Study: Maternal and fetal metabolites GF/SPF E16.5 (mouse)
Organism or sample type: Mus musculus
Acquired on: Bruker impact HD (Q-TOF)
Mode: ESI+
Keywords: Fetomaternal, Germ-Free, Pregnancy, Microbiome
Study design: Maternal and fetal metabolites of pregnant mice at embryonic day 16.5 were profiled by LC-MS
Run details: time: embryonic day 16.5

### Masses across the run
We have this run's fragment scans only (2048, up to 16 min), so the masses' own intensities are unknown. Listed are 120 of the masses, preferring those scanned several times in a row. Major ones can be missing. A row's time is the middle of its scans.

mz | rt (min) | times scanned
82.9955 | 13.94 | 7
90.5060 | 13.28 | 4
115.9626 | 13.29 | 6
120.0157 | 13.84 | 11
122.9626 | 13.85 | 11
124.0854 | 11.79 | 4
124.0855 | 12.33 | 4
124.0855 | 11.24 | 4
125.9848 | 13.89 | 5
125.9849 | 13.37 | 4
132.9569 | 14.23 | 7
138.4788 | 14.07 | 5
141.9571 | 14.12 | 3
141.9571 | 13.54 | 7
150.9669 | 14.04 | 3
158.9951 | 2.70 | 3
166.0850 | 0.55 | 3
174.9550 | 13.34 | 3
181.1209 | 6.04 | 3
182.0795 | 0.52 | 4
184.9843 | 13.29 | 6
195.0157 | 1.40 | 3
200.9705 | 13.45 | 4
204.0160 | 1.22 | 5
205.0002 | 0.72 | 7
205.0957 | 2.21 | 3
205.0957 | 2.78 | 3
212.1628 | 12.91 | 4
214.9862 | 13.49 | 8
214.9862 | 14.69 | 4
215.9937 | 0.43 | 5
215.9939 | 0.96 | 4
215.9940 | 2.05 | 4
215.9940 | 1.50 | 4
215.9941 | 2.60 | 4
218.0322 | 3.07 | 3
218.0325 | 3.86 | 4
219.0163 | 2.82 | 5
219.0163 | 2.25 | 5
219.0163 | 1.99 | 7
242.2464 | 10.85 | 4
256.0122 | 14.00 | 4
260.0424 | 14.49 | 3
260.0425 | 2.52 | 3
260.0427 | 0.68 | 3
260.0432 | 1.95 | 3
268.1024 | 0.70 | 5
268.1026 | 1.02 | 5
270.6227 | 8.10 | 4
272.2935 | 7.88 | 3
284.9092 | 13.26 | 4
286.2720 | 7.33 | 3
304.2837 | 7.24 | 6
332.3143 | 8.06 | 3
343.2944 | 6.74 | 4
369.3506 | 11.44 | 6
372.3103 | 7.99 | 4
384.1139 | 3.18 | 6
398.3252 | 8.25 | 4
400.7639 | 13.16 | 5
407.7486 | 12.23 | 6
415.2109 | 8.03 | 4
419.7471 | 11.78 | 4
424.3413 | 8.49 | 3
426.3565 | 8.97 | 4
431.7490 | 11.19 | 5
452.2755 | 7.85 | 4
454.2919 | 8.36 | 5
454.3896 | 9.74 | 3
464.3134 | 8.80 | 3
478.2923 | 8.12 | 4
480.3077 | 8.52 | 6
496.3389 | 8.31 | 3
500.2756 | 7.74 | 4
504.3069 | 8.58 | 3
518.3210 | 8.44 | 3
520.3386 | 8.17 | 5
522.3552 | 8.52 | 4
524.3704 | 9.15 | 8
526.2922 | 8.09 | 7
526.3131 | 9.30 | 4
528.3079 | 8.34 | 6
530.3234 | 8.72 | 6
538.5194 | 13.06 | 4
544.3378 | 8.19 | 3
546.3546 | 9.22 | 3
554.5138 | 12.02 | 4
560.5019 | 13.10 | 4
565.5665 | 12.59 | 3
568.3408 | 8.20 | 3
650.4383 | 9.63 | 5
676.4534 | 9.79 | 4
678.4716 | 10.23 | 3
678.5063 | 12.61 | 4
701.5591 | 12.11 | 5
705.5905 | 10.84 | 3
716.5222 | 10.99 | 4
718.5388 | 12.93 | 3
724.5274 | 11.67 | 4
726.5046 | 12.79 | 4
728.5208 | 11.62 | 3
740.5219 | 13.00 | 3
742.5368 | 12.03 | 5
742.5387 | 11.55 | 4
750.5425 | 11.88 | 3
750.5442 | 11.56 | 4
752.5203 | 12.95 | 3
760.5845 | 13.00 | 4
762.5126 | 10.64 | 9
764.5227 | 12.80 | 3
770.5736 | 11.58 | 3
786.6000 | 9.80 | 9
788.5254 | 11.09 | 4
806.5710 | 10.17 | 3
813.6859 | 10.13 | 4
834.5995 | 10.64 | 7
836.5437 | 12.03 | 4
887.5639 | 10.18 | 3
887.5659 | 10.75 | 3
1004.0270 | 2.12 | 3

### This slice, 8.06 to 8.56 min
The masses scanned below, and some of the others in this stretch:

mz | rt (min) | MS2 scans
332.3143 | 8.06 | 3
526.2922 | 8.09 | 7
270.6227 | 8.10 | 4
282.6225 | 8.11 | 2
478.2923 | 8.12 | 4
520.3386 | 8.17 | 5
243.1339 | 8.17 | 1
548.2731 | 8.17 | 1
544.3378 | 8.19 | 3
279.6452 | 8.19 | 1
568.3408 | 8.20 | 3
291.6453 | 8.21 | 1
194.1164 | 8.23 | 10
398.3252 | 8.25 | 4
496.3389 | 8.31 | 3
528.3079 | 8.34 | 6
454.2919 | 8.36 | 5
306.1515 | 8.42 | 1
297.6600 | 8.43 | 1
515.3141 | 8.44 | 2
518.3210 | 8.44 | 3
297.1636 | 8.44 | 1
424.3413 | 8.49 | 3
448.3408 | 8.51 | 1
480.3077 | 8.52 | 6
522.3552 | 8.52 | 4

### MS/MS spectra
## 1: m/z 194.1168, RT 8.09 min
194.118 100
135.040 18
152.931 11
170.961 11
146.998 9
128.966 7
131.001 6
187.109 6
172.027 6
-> Ion formula probably C11H16NO2+. A better scan would help confirm this.

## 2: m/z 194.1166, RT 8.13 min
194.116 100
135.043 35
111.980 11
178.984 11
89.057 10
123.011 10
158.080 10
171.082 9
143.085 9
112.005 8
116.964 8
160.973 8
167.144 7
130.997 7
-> Precursor loses C3H9N to 135.043. Ion formula probably C11H16NO2+. A better scan would help confirm this.

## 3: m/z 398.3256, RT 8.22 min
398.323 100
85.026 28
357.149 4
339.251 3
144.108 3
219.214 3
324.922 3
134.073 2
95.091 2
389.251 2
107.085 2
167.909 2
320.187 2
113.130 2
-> Precursor loses C3H9N to 339.251. Assigned product ions: 339.251 C20H35O4+, 107.085 C8H11+. The ion is C23H44NO4+.

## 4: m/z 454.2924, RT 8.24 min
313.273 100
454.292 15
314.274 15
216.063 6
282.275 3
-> Peaks explained: 313.273 C19H37O3+, 216.063 C5H15NO6P+. LPE 16:0, C21H44NO7P, [M+H]+; lysophosphatidylethanolamine by its class-specific fragments.

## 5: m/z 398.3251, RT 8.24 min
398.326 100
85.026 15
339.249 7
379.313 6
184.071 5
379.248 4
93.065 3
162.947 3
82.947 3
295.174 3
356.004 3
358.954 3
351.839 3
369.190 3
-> Precursor loses C3H9N to 339.249.

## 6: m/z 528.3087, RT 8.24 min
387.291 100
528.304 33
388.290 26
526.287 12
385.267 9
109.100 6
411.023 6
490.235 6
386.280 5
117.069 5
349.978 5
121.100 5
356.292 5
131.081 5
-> Fragment formulas: 387.291 C25H39O3+, 386.280 C21H41NO3P+, 117.069 C9H9+, 109.100 C8H13+. Lipid: LPE 22:5 (C27H46NO7P, [M+H]+).

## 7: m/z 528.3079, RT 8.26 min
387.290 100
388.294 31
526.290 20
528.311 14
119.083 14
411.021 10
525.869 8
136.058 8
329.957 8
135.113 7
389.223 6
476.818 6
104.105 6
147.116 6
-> Assigned product ions: 387.290 C25H39O3+, 147.116 C11H15+. Lipid: LPE 22:5 (C27H46NO7P, [M+H]+).

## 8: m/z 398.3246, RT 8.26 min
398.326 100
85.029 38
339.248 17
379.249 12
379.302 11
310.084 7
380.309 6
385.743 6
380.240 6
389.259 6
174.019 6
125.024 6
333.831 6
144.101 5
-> Peaks explained: 144.101 C7H14NO2+, 125.024 C6H5O3+, 85.029 C4H5O2+. Ion formula probably C23H44NO4+.

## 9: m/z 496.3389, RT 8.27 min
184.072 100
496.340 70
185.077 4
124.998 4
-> The ion is C24H51NO7P+. Class: Glycerophospholipids.

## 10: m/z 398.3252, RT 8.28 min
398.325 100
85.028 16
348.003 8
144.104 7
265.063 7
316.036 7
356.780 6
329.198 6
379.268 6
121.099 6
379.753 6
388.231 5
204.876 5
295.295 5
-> Ion formula probably C23H44NO4+.

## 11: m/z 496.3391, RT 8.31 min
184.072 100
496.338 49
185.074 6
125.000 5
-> The ion is C24H51NO7P+. Class: Glycerophospholipids. A better scan would help confirm this.

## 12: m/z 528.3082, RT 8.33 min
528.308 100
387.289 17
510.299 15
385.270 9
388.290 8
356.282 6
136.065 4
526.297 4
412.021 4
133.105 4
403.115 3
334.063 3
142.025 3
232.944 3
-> Fragment formulas: 510.299 C27H45NO6P+, 387.289 C25H39O3+, 142.025 C2H9NO4P+. [M+H]+ of LPE 22:5, C27H46NO7P (rule-based lipid annotation).

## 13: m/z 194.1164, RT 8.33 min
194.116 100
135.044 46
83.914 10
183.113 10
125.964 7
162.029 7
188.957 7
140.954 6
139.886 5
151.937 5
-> Precursor loses C3H9N to 135.044. The ion is C11H16NO2+. A better scan would help confirm this.

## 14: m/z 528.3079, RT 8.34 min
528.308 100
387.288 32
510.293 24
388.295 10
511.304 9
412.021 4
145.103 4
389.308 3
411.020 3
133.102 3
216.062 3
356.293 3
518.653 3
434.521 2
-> Assigned product ions: 510.293 C27H45NO6P+, 388.295 C21H43NO3P+, 387.288 C25H39O3+. LPE 22:5, C27H46NO7P, [M+H]+; lysophosphatidylethanolamine by its class-specific fragments.

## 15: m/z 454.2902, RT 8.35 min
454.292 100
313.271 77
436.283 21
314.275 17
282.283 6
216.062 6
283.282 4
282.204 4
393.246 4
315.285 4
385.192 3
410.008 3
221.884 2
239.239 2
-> Assigned ions: 436.283 C21H43NO6P+, 313.271 C19H37O3+, 216.062 C5H15NO6P+. lysophosphatidylethanolamine; LPE 16:0; C21H44NO7P; [M+H]+.

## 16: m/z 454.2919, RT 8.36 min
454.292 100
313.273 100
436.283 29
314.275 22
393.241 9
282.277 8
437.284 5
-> Assigned ions: 436.283 C21H43NO6P+, 393.241 C19H38O6P+, 313.273 C19H37O3+. lysophosphatidylethanolamine; LPE 16:0; C21H44NO7P; [M+H]+.

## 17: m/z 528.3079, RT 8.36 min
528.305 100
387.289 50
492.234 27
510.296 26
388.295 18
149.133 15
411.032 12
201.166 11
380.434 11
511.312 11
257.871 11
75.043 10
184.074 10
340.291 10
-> Precursor loses H2O to 510.296, C2H8NO4P to 387.289. Fragments: 510.296 C27H45NO6P+, 387.289 C25H39O3+. Ion formula probably C27H47NO7P+.

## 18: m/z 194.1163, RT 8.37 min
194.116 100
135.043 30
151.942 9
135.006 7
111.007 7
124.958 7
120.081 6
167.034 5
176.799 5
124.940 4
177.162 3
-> Precursor loses C3H9N to 135.043. Ion formula probably C11H16NO2+. A better scan would help confirm this.

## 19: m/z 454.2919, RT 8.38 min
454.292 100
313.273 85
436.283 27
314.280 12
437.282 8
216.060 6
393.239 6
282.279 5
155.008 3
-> Fragment formulas: 436.283 C21H43NO6P+, 393.239 C19H38O6P+, 313.273 C19H37O3+, 282.279 C18H36NO+. [M+H]+ of LPE 16:0, C21H44NO7P (rule-based lipid annotation).

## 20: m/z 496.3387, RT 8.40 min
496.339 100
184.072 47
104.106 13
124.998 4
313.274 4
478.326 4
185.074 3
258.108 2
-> Assigned ions: 184.072 C5H15NO4P+, 104.106 C5H14NO+. Fragments are those of a lysophosphatidylcholine. Mass fits LPC 16:0, C24H50NO7P, as [M+H]+.

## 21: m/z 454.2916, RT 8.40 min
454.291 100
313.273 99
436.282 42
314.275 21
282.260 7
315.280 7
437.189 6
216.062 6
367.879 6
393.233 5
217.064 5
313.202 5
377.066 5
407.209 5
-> Assigned ions: 436.282 C21H43NO6P+, 313.273 C19H37O3+, 216.062 C5H15NO6P+. Fragments are those of a lysophosphatidylethanolamine. Mass fits LPE 16:0, C21H44NO7P, as [M+H]+.

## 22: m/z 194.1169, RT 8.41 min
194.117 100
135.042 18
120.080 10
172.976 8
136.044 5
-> Precursor loses C3H9N to 135.042. Ion formula probably C11H16NO2+. A better scan would help confirm this.

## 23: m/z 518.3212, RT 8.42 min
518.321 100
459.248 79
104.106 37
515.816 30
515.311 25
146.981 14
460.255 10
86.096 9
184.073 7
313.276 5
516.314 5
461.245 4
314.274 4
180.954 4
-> Precursor loses C3H9N to 459.248. Fragments: 459.248 C21H41NaO7P+, 146.981 C2H5NaO4P+, 104.106 C5H14NO+, 86.096 C5H12N+. Likely the lipid LPC 16:0 (C24H50NO7P, [M+Na]+).

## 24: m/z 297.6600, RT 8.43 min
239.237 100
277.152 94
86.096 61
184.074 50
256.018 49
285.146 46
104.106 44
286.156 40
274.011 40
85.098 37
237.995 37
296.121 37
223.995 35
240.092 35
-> No annotation.

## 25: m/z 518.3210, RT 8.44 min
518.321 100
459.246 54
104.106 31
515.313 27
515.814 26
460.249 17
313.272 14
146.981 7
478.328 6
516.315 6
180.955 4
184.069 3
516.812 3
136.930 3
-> Precursor loses C3H9N to 459.246. Peaks explained: 459.246 C21H41NaO7P+, 104.106 C5H14NO+. Likely the lipid LPC 16:0 (C24H50NO7P, [M+Na]+).

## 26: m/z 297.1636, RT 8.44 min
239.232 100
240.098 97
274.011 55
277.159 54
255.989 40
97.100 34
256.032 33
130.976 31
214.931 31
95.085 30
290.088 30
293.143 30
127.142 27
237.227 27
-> Unknown.

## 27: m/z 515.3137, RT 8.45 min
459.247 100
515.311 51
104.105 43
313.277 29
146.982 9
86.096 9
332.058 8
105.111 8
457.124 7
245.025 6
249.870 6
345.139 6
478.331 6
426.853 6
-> Unknown.

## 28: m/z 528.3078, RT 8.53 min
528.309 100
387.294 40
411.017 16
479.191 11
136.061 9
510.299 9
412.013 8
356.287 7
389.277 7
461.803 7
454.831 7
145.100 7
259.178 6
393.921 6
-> Peaks explained: 510.299 C27H45NO6P+, 136.061 C4H10NO4+. Ion formula probably C27H47NO7P+.

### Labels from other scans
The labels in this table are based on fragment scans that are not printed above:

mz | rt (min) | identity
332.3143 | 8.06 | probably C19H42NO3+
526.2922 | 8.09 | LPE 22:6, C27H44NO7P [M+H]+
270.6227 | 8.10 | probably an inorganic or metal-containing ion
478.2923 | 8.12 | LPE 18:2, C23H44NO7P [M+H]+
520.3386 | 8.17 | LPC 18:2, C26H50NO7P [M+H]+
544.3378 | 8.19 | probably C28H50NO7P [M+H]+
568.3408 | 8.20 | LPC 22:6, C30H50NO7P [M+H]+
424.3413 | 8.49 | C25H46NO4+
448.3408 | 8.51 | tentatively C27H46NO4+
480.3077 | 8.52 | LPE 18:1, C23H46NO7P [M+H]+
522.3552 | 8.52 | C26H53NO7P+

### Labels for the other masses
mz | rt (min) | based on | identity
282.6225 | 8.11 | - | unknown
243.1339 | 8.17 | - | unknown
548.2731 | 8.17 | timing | probably [M+Na]+ of the molecule that gives 526.2922 (LPE 22:6)
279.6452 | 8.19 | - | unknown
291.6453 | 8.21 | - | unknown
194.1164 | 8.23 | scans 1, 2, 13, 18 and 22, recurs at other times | tentatively C11H16NO2+ (perhaps background, or a peak's tail)
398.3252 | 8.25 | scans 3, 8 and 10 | probably C23H44NO4+
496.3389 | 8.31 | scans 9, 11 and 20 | LPC 16:0, C24H50NO7P [M+H]+
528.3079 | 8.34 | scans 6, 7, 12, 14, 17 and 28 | LPE 22:5, C27H46NO7P [M+H]+
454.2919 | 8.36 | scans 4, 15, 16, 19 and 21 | LPE 16:0, C21H44NO7P [M+H]+
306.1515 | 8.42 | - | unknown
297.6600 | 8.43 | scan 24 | unknown
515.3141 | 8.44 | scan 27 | unknown
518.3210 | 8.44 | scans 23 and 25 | likely LPC 16:0, C24H50NO7P [M+Na]+
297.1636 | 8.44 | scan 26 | unknown

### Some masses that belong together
- At 8.09 min, 2 masses probably come from one molecule, LPE 22:6 (C27H44NO7P): 526.2922 [M+H]+ and 548.2731 [M+Na]+.